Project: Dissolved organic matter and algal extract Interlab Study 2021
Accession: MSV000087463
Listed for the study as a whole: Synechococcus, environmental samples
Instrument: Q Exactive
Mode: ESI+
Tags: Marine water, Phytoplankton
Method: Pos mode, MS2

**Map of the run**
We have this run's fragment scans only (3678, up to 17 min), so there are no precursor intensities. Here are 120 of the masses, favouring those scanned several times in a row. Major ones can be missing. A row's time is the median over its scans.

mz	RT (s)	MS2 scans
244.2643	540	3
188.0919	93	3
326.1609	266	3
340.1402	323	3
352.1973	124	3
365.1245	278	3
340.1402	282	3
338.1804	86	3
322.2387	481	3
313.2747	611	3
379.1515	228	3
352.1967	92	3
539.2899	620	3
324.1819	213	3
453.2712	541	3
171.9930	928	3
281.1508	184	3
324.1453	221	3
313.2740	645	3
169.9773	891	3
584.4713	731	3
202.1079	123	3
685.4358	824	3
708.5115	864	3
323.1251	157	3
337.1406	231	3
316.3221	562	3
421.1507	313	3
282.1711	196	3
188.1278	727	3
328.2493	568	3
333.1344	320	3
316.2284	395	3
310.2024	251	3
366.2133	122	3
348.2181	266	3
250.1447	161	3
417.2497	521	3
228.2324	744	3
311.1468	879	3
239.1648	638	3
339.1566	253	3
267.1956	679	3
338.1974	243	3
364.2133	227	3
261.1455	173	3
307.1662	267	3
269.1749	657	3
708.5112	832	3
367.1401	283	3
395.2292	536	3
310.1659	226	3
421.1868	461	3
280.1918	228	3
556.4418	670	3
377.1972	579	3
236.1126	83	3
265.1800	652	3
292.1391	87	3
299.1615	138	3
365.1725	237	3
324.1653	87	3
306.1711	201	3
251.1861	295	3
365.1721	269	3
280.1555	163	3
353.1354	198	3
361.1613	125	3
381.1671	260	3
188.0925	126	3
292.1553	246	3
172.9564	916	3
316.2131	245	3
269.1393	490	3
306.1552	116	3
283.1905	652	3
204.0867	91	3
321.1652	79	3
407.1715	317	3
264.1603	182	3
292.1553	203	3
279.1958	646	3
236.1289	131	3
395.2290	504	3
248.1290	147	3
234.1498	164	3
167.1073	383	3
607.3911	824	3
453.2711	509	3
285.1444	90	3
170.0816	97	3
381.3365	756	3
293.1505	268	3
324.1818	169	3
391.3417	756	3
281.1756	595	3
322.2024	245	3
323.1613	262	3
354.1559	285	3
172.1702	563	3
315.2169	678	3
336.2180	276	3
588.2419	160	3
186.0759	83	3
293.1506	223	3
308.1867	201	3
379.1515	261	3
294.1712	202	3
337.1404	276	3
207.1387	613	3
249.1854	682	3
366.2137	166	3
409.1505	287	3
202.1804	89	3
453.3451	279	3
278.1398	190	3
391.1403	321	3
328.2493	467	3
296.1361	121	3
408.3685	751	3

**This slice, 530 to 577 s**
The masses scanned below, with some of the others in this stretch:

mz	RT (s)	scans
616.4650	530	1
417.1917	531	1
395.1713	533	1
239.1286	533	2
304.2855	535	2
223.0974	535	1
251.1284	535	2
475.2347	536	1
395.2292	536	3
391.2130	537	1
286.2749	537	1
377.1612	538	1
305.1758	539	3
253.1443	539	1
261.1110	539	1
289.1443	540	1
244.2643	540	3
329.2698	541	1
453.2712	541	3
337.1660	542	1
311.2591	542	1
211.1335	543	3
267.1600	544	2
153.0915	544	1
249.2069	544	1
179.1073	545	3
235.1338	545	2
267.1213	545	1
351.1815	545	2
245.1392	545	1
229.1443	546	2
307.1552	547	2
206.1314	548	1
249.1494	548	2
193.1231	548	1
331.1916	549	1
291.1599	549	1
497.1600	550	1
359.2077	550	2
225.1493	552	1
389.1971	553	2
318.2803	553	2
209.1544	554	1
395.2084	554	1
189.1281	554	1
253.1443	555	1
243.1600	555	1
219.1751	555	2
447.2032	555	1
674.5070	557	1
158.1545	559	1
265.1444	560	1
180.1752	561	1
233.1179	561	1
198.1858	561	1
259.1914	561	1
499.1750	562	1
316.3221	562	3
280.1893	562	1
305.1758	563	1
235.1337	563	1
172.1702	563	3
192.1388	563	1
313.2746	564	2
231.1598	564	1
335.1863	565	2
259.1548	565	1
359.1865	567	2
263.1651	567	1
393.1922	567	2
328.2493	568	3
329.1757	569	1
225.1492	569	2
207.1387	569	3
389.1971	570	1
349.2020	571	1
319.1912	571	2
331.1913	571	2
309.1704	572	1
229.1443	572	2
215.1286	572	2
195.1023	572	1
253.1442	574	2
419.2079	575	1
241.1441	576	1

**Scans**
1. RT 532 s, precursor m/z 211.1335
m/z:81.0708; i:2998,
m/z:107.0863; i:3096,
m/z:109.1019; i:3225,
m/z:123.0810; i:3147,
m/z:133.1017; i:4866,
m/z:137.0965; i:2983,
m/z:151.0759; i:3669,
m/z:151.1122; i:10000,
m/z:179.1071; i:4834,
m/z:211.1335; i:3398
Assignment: Composition C12H19O3+; not identified further. Estimated probability 1.00.
Annotated peaks:
- 81.0708 C6H9+
- 107.0863 C8H11+
- 109.1019 C8H13+
- 137.0965 C9H13O+ (C3H6O2 lost)
- 151.0759 C9H11O2+ (C3H8O lost)
- 151.1122 C10H15O+ (C2H4O2 lost)
- 179.1071 C11H15O2+ (CH4O lost)
- 211.1335 precursor

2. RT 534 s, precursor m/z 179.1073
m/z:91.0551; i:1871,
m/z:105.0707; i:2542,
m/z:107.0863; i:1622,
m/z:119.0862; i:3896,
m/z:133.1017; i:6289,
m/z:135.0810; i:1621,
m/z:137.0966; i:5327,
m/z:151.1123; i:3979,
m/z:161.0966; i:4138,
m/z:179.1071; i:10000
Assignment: Composition C11H15O2+; not identified further. Estimated probability 1.00.
Annotated peaks:
- 91.0551 C7H7+ (C4H8O2 lost)
- 105.0707 C8H9+ (C3H6O2 lost)
- 107.0863 C8H11+ (C3H4O2 lost)
- 119.0862 C9H11+ (C2H4O2 lost)
- 135.0810 C9H11O+ (C2H4O lost)
- 137.0966 C9H13O+ (C2H2O lost)
- 151.1123 C10H15O+ (CO lost)
- 161.0966 C11H13O+ (H2O lost)
- 179.1071 precursor

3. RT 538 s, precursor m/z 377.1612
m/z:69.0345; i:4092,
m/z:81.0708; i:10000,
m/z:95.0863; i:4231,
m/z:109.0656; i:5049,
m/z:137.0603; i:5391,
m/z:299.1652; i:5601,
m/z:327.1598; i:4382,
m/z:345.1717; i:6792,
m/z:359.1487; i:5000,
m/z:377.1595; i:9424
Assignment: Composition C20H25O7+; not identified further. Estimated probability 1.00.
Annotated peaks:
- 69.0345 C4H5O+
- 81.0708 C6H9+
- 95.0863 C7H11+
- 109.0656 C7H9O+
- 137.0603 C8H9O2+
- 299.1652 C19H23O3+ (CH2O4 lost)
- 359.1487 C20H23O6+ (H2O lost)
- 377.1595 precursor

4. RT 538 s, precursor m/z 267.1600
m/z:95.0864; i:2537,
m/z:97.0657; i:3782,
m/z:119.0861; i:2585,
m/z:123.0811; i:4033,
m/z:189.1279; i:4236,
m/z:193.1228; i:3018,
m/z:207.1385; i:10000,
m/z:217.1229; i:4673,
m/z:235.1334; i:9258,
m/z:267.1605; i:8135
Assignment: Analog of Methyl jasmonate (CCC=CCC1C(=O)CCC1CC(=O)OC); mass difference +42.0106, +C2H2O. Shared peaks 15, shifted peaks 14. That gives C15H22O4 ([M+H]+). The formula is firmer than the structure.
Annotated peaks:
- 95.0864 C7H11+
- 97.0657 C6H9O+
- 119.0861 C9H11+
- 189.1279 C13H17O+ (C2H6O3 lost)
- 193.1228 C12H17O2+ (C3H6O2 lost)
- 207.1385 C13H19O2+ (C2H4O2 lost)
- 217.1229 C14H17O2+
- 235.1334 C14H19O3+ (CH4O lost)
- 267.1605 precursor

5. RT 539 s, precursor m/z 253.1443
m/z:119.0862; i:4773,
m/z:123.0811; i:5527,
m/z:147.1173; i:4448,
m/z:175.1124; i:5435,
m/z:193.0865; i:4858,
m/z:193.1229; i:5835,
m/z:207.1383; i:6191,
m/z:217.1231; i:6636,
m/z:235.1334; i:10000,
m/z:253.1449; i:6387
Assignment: Level 3: related to the [M+H-H2O]+ ion of artemisinin, CC1CCC2C(C)C(=O)OC3OC4(C)CCC1C32OO4, with -C (-12.0000 Da). 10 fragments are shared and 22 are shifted. That gives C14H21O4+. Treat the relationship as a lead only.
Annotated peaks:
- 119.0862 C9H11+
- 147.1173 C11H15+
- 175.1124 C12H15O+ (C2H6O3 lost)
- 193.1229 C12H17O2+ (C2H4O2 lost)
- 207.1383 C13H19O2+ (CH2O2 lost)
- 217.1231 C14H17O2+ (2 H2O lost)
- 235.1334 C14H19O3+ (H2O lost)
- 253.1449 precursor

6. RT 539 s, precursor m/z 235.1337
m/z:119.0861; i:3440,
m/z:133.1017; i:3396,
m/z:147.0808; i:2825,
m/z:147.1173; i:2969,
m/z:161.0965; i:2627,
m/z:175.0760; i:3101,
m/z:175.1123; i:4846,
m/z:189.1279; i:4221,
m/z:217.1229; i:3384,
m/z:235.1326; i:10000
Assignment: Composition C14H19O3+; not identified further. Estimated probability 1.00.
Annotated peaks:
- 119.0861 C9H11+
- 147.0808 C10H11O+ (C4H8O2 lost)
- 147.1173 C11H15+ (C3H4O3 lost)
- 161.0965 C11H13O+ (C3H6O2 lost)
- 175.0760 C11H11O2+ (C3H8O lost)
- 175.1123 C12H15O+ (C2H4O2 lost)
- 189.1279 C13H17O+ (CH2O2 lost)
- 217.1229 C14H17O2+ (H2O lost)
- 235.1326 precursor

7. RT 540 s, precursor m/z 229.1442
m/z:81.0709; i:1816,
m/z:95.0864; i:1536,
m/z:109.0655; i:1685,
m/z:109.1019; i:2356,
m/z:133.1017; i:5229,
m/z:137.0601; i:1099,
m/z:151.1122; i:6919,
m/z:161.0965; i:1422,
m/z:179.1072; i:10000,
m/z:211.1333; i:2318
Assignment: C12H21O4+; most likely C12H20O4 as [M+H]+. No structure assigned. Estimated probability 0.96.
Annotated peaks:
- 81.0709 C6H9+
- 95.0864 C7H11+
- 109.0655 C7H9O+
- 109.1019 C8H13+
- 151.1122 C10H15O+ (C2H6O3 lost)
- 161.0965 C11H13O+
- 179.1072 C11H15O2+
- 211.1333 C12H19O3+ (H2O lost)

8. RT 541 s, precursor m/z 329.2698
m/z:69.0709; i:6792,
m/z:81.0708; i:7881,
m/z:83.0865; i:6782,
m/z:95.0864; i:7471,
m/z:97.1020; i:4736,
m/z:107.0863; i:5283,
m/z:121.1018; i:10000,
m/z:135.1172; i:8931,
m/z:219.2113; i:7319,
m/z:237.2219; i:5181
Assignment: [M+H]+ of MG 16:1, C19H36O4. Estimated probability 0.95.
Annotated peaks:
- 69.0709 C5H9+
- 81.0708 C6H9+
- 83.0865 C6H11+
- 95.0864 C7H11+
- 97.1020 C7H13+
- 107.0863 C8H11+
- 135.1172 C10H15+
- 219.2113 C16H27+
- 237.2219 C16H29O+ (C3H8O3 lost)

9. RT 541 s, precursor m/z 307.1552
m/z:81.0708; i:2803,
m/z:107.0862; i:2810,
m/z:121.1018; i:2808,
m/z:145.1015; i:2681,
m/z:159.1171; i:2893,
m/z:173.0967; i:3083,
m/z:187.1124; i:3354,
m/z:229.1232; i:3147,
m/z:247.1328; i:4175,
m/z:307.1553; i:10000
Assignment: Composition C17H23O5+; not identified further. Estimated probability 1.00.
Annotated peaks:
- 81.0708 C6H9+
- 107.0862 C8H11+
- 145.1015 C11H13+
- 159.1171 C12H15+
- 173.0967 C12H13O+
- 187.1124 C13H15O+
- 229.1232 C15H17O2+ (C2H6O3 lost)
- 247.1328 C15H19O3+ (C2H4O2 lost)
- 307.1553 precursor

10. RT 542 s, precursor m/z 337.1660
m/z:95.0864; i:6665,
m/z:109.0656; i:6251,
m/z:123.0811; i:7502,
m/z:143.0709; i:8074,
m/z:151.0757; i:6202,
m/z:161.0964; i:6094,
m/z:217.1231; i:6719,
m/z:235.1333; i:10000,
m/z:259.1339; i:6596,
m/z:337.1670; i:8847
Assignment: Composition C18H25O6+; not identified further. Estimated probability 0.97.
Annotated peaks:
- 95.0864 C7H11+
- 109.0656 C7H9O+
- 143.0709 C7H11O3+
- 151.0757 C9H11O2+
- 161.0964 C11H13O+
- 217.1231 C14H17O2+
- 235.1333 C14H19O3+
- 259.1339 C16H19O3+ (C2H6O3 lost)
- 337.1670 precursor

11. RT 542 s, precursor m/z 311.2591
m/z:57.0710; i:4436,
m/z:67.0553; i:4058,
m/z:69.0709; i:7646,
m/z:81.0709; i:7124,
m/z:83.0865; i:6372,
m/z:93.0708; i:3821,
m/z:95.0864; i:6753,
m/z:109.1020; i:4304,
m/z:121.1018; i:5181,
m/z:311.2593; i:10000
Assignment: Appears at about the same time as scan 8, and the two masses fit one molecule, C19H36O4, as [M+H]+ there and [M+H-H2O]+ here. The ion is then C19H35O3+.
Annotated peaks:
- 57.0710 C4H9+
- 67.0553 C5H7+
- 69.0709 C5H9+
- 81.0709 C6H9+
- 83.0865 C6H11+
- 93.0708 C7H9+
- 95.0864 C7H11+
- 109.1020 C8H13+
- 311.2593 precursor

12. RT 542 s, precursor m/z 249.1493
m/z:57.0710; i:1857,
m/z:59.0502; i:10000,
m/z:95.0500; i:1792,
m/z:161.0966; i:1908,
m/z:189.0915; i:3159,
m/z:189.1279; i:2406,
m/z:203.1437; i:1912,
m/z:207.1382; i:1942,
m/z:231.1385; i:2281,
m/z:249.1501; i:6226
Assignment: Composition C15H21O3+; not identified further. Estimated probability 1.00.
Annotated peaks:
- 57.0710 C4H9+
- 59.0502 C3H7O+
- 95.0500 C6H7O+
- 161.0966 C11H13O+ (C4H8O2 lost)
- 189.0915 C12H13O2+ (C3H8O lost)
- 189.1279 C13H17O+ (C2H4O2 lost)
- 203.1437 C14H19O+ (CH2O2 lost)
- 207.1382 C13H19O2+ (C2H2O lost)
- 231.1385 C15H19O2+ (H2O lost)
- 249.1501 precursor

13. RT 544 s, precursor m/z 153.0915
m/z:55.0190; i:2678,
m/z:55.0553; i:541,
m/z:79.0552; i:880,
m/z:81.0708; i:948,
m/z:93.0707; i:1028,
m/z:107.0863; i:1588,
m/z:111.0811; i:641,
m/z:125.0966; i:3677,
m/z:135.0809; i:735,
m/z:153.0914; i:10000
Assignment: Composition C9H13O2+; not identified further. Estimated probability 1.00.
Annotated peaks:
- 55.0190 C3H3O+ (C6H10O lost)
- 55.0553 C4H7+ (C5H6O2 lost)
- 79.0552 C6H7+ (C3H6O2 lost)
- 81.0708 C6H9+ (C3H4O2 lost)
- 93.0707 C7H9+ (C2H4O2 lost)
- 107.0863 C8H11+ (CH2O2 lost)
- 111.0811 C7H11O+ (C2H2O lost)
- 125.0966 C8H13O+ (CO lost)
- 135.0809 C9H11O+ (H2O lost)
- 153.0914 precursor

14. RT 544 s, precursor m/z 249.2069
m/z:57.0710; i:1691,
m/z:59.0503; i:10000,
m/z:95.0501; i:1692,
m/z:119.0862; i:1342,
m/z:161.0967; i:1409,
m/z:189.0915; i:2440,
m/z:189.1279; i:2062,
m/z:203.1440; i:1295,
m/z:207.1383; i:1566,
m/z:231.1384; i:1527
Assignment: C13H29O4+; most likely C13H28O4 as [M+H]+. No structure assigned. Estimated probability 0.94. Class: Organooxygen compounds.
Annotated peaks:
- 57.0710 C4H9+
- 59.0503 C3H7O+
- 95.0501 C6H7O+
- 119.0862 C9H11+

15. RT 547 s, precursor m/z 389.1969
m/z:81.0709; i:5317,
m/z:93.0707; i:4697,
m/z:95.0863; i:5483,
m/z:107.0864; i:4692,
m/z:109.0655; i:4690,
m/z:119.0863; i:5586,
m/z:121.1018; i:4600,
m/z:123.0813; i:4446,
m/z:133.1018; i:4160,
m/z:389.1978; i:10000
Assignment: Composition C22H29O6+; not identified further. Estimated probability 1.00.
Annotated peaks:
- 81.0709 C6H9+
- 93.0707 C7H9+
- 95.0863 C7H11+
- 107.0864 C8H11+
- 109.0655 C7H9O+
- 119.0863 C9H11+
- 389.1978 precursor

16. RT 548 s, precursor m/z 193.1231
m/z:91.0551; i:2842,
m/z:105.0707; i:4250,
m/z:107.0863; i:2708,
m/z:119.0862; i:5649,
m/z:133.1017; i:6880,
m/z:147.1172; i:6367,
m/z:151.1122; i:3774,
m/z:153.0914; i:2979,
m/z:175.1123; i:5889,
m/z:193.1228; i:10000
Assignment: Composition C12H17O2+; not identified further. Estimated probability 1.00.
Annotated peaks:
- 91.0551 C7H7+
- 105.0707 C8H9+ (C4H8O2 lost)
- 107.0863 C8H11+ (C4H6O2 lost)
- 119.0862 C9H11+ (C3H6O2 lost)
- 147.1172 C11H15+ (CH2O2 lost)
- 151.1122 C10H15O+ (C2H2O lost)
- 153.0914 C9H13O2+ (C3H4 lost)
- 175.1123 C12H15O+ (H2O lost)
- 193.1228 precursor

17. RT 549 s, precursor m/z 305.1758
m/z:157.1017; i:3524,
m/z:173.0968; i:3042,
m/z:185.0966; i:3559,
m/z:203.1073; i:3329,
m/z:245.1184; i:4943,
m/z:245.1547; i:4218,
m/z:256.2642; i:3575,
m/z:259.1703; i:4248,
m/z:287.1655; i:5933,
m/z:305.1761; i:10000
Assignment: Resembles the [M+H]+ spectrum of parthenolide (C=C1C(=O)OC2C1CCC(C)=CCCC1(C)OC21, m/z 249.1485); the precursor differs by +C3H4O. 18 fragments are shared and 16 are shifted. Ion C18H25O4+, neutral C18H24O4. Treat the relationship as a lead only.
Annotated peaks:
- 157.1017 C12H13+
- 173.0968 C12H13O+
- 185.0966 C13H13O+
- 203.1073 C13H15O2+
- 245.1184 C15H17O3+ (C3H8O lost)
- 245.1547 C16H21O2+ (C2H4O2 lost)
- 259.1703 C17H23O2+ (CH2O2 lost)
- 287.1655 C18H23O3+ (H2O lost)
- 305.1761 precursor

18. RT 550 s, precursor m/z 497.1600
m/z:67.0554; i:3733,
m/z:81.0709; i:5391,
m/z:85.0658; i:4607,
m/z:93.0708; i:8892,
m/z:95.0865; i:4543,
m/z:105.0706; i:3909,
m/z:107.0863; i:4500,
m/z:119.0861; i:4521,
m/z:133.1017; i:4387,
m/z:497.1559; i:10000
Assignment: Best formula C25H30O8 as [M+K]+; not identified further.
Annotated peaks:
- 67.0554 C5H7+
- 81.0709 C6H9+
- 85.0658 C5H9O+
- 93.0708 C7H9+
- 95.0865 C7H11+
- 105.0706 C8H9+
- 107.0863 C8H11+
- 119.0861 C9H11+
- 497.1559 precursor

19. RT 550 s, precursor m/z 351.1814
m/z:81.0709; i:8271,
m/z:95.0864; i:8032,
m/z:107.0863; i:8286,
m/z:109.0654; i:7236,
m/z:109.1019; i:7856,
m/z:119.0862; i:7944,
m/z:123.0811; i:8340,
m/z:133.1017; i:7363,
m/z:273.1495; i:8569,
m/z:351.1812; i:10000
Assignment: Composition C19H27O6+; not identified further. Estimated probability 0.99.
Annotated peaks:
- 81.0709 C6H9+
- 95.0864 C7H11+
- 107.0863 C8H11+
- 109.0654 C7H9O+
- 109.1019 C8H13+
- 119.0862 C9H11+
- 273.1495 C17H21O3+ (C2H6O3 lost)
- 351.1812 precursor

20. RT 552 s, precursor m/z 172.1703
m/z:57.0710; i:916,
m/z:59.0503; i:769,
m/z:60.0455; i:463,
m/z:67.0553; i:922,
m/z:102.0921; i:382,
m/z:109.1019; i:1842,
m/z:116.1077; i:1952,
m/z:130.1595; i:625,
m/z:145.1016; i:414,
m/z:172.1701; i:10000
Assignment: C10H22NO+; most likely C10H21NO as [M+H]+. No structure assigned. Estimated probability 1.00.
Structure candidates for C10H21NO [M+H]+, most likely first:
- N,N-Dibutylacetamide, CCCCN(CCCC)C(C)=O, p=0.10
- not listed, p=0.90
Annotated peaks:
- 57.0710 C4H9+
- 59.0503 C3H7O+
- 60.0455 C2H6NO+
- 67.0553 C5H7+
- 102.0921 C5H12NO+ (C5H10 lost)
- 109.1019 C8H13+
- 116.1077 C6H14NO+ (C4H8 lost)
- 130.1595 C8H20N+ (C2H2O lost)
- 172.1701 precursor

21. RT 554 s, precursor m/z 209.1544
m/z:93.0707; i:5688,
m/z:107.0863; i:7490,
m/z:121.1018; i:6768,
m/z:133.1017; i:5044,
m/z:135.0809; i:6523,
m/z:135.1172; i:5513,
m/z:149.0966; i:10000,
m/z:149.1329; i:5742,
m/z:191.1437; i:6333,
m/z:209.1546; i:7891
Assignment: Composition C13H21O2+; not identified further. Estimated probability 1.00.
Annotated peaks:
- 93.0707 C7H9+
- 107.0863 C8H11+
- 135.0809 C9H11O+ (C4H10O lost)
- 135.1172 C10H15+ (C3H6O2 lost)
- 149.0966 C10H13O+ (C3H8O lost)
- 149.1329 C11H17+ (C2H4O2 lost)
- 191.1437 C13H19O+ (H2O lost)
- 209.1546 precursor

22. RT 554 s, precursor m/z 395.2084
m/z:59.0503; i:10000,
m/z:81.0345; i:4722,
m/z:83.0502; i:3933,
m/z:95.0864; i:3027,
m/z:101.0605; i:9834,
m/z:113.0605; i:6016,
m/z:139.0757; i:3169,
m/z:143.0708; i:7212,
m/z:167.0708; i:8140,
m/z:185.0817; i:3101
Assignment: Tentative formulas, best first: C21H31O7+ 0.61. The first would be C21H30O7 as [M+H]+. Under C21H31O7+: assigned ions: 185.0817 C9H13O4+, 167.0708 C9H11O3+, 143.0708 C7H11O3+, 139.0757 C8H11O2+, 113.0605 C6H9O2+, 101.0605 C5H9O2+, 95.0864 C7H11+, 83.0502 C5H7O+, 81.0345 C5H5O+, 59.0503 C3H7O+.

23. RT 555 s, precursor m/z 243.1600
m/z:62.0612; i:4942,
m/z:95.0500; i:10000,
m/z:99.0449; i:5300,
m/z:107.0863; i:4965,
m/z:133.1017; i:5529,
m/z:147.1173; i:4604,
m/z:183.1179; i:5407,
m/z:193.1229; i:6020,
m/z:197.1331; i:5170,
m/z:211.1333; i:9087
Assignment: C13H23O4+; most likely C13H22O4 as [M+H]+. No structure assigned. Estimated probability 0.90.
Structure candidates for C13H22O4 [M+H]+, most likely first:
- methyl 8,11-dioxododecanoate, COC(=O)CCCCCCC(=O)CCC(C)=O, p=0.10
- not listed, p=0.90
Annotated peaks:
- 95.0500 C6H7O+
- 99.0449 C5H7O2+
- 107.0863 C8H11+
- 147.1173 C11H15+
- 193.1229 C12H17O2+
- 211.1333 C12H19O3+ (CH4O lost)

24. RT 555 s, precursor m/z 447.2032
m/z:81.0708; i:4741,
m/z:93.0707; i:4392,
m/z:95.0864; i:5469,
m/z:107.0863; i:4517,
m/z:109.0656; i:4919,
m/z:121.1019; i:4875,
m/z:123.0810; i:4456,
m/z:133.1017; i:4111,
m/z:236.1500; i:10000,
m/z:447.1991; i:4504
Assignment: Composition C24H31O8+; not identified further. Estimated probability 1.00.
Annotated peaks:
- 81.0708 C6H9+
- 93.0707 C7H9+
- 95.0864 C7H11+
- 107.0863 C8H11+
- 109.0656 C7H9O+
- 447.1991 precursor

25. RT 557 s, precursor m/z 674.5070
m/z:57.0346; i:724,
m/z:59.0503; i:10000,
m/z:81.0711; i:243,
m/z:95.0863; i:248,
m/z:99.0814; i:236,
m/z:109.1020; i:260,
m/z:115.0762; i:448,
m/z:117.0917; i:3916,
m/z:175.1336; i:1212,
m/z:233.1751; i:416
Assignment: Best structure, with high confidence: PPG (11), CC(O)COC(C)COC(C)COC(C)COC(C)COC(C)COC(C)COC(C)COC(C)COC(C)COC(C)CO (C33H68O12, [M+NH4]+). Estimated probability 0.91. Class: Organooxygen compounds.
Structure candidates for C33H68O12 [M+NH4]+, most likely first:
- PPG (11), CC(O)COC(C)COC(C)COC(C)COC(C)COC(C)COC(C)COC(C)COC(C)COC(C)COC(C)CO, p=0.91
- not listed, p=0.09
Annotated peaks:
- 57.0346 C3H5O+
- 59.0503 C3H7O+
- 115.0762 C6H11O2+
- 117.0917 C6H13O2+
- 175.1336 C9H19O3+
- 233.1751 C12H25O4+

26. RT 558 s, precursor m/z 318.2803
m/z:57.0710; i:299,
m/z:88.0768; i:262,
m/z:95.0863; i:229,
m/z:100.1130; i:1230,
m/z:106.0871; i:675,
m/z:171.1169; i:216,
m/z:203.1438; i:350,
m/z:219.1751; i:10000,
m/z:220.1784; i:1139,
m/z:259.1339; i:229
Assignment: Composition C21H36NO+; not identified further. Estimated probability 1.00.
Annotated peaks:
- 100.1130 C6H14N+
- 219.1751 C15H23O+ (C6H13N lost)

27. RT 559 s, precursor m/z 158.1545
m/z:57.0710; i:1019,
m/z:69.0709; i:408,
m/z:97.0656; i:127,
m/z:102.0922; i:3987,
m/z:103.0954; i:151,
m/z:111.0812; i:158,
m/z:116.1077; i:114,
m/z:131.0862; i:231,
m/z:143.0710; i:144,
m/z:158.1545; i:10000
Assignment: C9H20NO+; most likely C9H19NO as [M+H]+. No structure assigned. Estimated probability 0.96.
Annotated peaks:
- 57.0710 C4H9+
- 69.0709 C5H9+ (C4H11NO lost)
- 102.0922 C5H12NO+ (C4H8 lost)
- 158.1545 precursor

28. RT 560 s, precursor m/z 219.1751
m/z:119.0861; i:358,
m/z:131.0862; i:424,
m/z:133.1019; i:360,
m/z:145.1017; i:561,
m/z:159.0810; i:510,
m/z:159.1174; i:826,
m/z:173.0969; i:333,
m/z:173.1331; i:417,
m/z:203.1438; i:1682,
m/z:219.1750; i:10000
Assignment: Composition C15H23O+; not identified further. Estimated probability 1.00.
Annotated peaks:
- 119.0861 C9H11+
- 131.0862 C10H11+ (C5H12O lost)
- 145.1017 C11H13+ (C4H10O lost)
- 159.1174 C12H15+ (C3H8O lost)
- 173.1331 C13H17+ (C2H6O lost)
- 203.1438 C14H19O+ (CH4 lost)
- 219.1750 precursor

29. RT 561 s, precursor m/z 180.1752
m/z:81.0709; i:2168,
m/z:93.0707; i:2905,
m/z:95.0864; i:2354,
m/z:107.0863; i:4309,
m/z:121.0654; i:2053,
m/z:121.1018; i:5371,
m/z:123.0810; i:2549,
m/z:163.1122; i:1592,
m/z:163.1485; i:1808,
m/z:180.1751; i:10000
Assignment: Composition C12H22N+; not identified further. Estimated probability 1.00.
Annotated peaks:
- 81.0709 C6H9+ (C6H13N lost)
- 93.0707 C7H9+ (C5H13N lost)
- 95.0864 C7H11+ (C5H11N lost)
- 107.0863 C8H11+ (C4H11N lost)
- 163.1485 C12H19+ (NH3 lost)
- 180.1751 precursor

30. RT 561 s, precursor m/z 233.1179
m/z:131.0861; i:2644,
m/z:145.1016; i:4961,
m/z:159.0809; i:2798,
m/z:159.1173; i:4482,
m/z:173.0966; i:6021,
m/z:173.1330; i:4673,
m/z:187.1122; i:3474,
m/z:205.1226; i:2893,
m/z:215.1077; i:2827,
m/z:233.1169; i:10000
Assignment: Composition C14H17O3+; not identified further. Estimated probability 1.00.
Annotated peaks:
- 131.0861 C10H11+
- 145.1016 C11H13+ (C3H4O3 lost)
- 159.0809 C11H11O+ (C3H6O2 lost)
- 159.1173 C12H15+ (C2H2O3 lost)
- 173.0966 C12H13O+ (C2H4O2 lost)
- 187.1122 C13H15O+ (CH2O2 lost)
- 205.1226 C13H17O2+ (CO lost)
- 215.1077 C14H15O2+ (H2O lost)
- 233.1169 precursor

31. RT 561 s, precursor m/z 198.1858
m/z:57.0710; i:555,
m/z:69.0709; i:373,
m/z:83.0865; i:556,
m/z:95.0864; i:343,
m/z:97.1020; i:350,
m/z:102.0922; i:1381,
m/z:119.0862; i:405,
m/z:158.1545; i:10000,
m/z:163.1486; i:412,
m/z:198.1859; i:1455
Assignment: Composition C12H24NO+; not identified further. Estimated probability 1.00.
Annotated peaks:
- 57.0710 C4H9+
- 83.0865 C6H11+
- 158.1545 C9H20NO+ (C3H4 lost)
- 163.1486 C12H19+ (H2O + NH3 lost)
- 198.1859 precursor

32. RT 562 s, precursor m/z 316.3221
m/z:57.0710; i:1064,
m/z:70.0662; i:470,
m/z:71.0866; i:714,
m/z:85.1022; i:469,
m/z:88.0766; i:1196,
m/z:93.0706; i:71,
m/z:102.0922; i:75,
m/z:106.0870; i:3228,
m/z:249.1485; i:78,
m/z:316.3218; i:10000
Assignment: Composition C19H42NO2+; not identified further. Estimated probability 1.00.
Annotated peaks:
- 57.0710 C4H9+
- 71.0866 C5H11+
- 85.1022 C6H13+
- 316.3218 precursor

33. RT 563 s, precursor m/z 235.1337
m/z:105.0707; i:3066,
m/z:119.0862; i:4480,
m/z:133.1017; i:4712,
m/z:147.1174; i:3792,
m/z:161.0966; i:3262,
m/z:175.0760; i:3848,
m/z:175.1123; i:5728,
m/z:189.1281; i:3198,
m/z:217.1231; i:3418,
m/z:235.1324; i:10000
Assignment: Composition C14H19O3+; not identified further. Estimated probability 1.00.
Annotated peaks:
- 105.0707 C8H9+
- 119.0862 C9H11+
- 147.1174 C11H15+ (C3H4O3 lost)
- 161.0966 C11H13O+ (C3H6O2 lost)
- 175.0760 C11H11O2+ (C3H8O lost)
- 175.1123 C12H15O+ (C2H4O2 lost)
- 189.1281 C13H17O+ (CH2O2 lost)
- 217.1231 C14H17O2+ (H2O lost)
- 235.1324 precursor

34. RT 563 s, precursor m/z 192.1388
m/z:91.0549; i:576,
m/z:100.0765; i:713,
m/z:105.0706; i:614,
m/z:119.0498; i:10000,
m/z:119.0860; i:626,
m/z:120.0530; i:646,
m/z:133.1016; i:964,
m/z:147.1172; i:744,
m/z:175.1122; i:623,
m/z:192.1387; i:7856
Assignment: Tentative: DEET (C12H17NO, [M+H]+), CCN(CC)C(=O)c1cccc(C)c1, or a close isomer.
Annotated peaks:
- 91.0549 C7H7+
- 100.0765 C5H10NO+ (C7H8 lost)
- 119.0498 C8H7O+ (C4H11N lost)
- 192.1387 precursor

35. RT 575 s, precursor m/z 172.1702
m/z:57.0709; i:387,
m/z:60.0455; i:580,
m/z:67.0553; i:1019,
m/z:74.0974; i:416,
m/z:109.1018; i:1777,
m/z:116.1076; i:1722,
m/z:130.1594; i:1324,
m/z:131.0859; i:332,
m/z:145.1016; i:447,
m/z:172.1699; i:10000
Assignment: C10H22NO+; most likely C10H21NO as [M+H]+. No structure assigned. Estimated probability 1.00.
Structure candidates for C10H21NO [M+H]+, most likely first:
- N,N-Dibutylacetamide, CCCCN(CCCC)C(C)=O, p=0.10
- not listed, p=0.90
Annotated peaks:
- 57.0709 C4H9+
- 60.0455 C2H6NO+
- 67.0553 C5H7+
- 74.0974 C4H12N+ (C6H10O lost)
- 109.1018 C8H13+
- 116.1076 C6H14NO+ (C4H8 lost)
- 130.1594 C8H20N+ (C2H2O lost)
- 172.1699 precursor

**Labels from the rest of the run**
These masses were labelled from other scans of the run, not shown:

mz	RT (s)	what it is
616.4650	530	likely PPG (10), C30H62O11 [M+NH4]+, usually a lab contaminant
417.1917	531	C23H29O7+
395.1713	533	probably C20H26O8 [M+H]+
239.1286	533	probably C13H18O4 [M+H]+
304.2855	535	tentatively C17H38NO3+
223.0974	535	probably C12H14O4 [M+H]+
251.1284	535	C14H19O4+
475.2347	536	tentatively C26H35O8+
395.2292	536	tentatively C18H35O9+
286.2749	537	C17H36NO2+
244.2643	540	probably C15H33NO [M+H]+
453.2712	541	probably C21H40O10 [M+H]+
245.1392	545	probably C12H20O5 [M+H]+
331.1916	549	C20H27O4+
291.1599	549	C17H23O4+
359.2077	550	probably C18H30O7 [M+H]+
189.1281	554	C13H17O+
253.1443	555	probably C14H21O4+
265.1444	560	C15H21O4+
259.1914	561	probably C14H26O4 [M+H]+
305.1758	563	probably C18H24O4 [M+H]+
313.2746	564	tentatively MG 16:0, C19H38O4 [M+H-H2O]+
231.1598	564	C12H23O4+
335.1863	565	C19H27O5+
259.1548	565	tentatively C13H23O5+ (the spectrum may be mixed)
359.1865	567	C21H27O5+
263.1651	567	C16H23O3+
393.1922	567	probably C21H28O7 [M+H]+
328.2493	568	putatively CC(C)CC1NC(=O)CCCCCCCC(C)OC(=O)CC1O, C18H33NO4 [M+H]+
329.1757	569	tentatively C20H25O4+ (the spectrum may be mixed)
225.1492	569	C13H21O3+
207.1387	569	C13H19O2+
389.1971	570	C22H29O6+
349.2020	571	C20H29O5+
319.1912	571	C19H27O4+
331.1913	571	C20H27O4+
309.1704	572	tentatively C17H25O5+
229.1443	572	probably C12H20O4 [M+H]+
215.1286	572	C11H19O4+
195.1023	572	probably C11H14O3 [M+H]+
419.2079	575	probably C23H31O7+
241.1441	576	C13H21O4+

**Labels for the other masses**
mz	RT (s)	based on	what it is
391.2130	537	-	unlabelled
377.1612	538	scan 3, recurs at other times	C20H25O7+ (perhaps background, or a peak's tail)
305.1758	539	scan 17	probably C18H24O4 [M+H]+
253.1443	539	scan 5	C14H21O4+
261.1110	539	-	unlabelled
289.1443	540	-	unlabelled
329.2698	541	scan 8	MG 16:1, C19H36O4 [M+H]+
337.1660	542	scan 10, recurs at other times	C18H25O6+ (perhaps background, or a peak's tail)
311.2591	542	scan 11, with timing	probably [M+H-H2O]+ of the molecule that gives 329.2698 (MG 16:1)
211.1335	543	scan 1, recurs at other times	C12H19O3+ (perhaps background, or a peak's tail)
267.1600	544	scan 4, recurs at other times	probably C15H22O4 [M+H]+ (perhaps background, or a peak's tail)
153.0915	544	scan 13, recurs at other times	C9H13O2+ (perhaps background, or a peak's tail)
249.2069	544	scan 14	probably C13H28O4 [M+H]+
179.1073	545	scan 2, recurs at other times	C11H15O2+ (perhaps background, or a peak's tail)
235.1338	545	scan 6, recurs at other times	C14H19O3+ (perhaps background, or a peak's tail)
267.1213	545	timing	probably [M+Na]+ of the molecule that gives 245.1392 (C12H20O5)
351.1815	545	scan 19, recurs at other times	C19H27O6+ (perhaps background, or a peak's tail)
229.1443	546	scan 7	probably C12H20O4 [M+H]+
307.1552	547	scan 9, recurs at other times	C17H23O5+ (perhaps background, or a peak's tail)
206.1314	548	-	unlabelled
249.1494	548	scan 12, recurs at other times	C15H21O3+ (perhaps background, or a peak's tail)
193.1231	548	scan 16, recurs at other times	C12H17O2+ (perhaps background, or a peak's tail)
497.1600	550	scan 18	probably C25H30O8 [M+K]+
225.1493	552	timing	probably [M+H-H2O]+ of the molecule that gives 243.1600 (C13H22O4)
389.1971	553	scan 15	C22H29O6+
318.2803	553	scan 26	C21H36NO+
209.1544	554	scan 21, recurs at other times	C13H21O2+ (perhaps background, or a peak's tail)
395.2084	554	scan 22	unlabelled
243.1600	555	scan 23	probably C13H22O4 [M+H]+
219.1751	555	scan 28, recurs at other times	C15H23O+ (perhaps background, or a peak's tail)
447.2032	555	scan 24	C24H31O8+
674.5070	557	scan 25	PPG (11), C33H68O12 [M+NH4]+, usually a lab contaminant
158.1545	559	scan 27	probably C9H19NO [M+H]+
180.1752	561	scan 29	C12H22N+
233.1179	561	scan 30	C14H17O3+
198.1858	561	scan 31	C12H24NO+
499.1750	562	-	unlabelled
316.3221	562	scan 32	C19H42NO2+
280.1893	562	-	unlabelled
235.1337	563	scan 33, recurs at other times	C14H19O3+ (perhaps background, or a peak's tail)
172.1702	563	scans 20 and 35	probably C10H21NO [M+H]+
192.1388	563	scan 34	tentatively DEET or an isomer, C12H17NO [M+H]+
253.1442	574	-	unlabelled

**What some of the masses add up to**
- At 541 s, 2 masses probably come from one molecule, MG 16:1 (C19H36O4): 329.2698 [M+H]+ and 311.2591 [M+H-H2O]+.
- At 545 s, 2 masses probably come from one molecule, C12H20O5: 245.1392 [M+H]+ and 267.1213 [M+Na]+.
- At 555 s, 2 masses probably come from one molecule, C13H22O4: 243.1600 [M+H]+ and 225.1493 [M+H-H2O]+.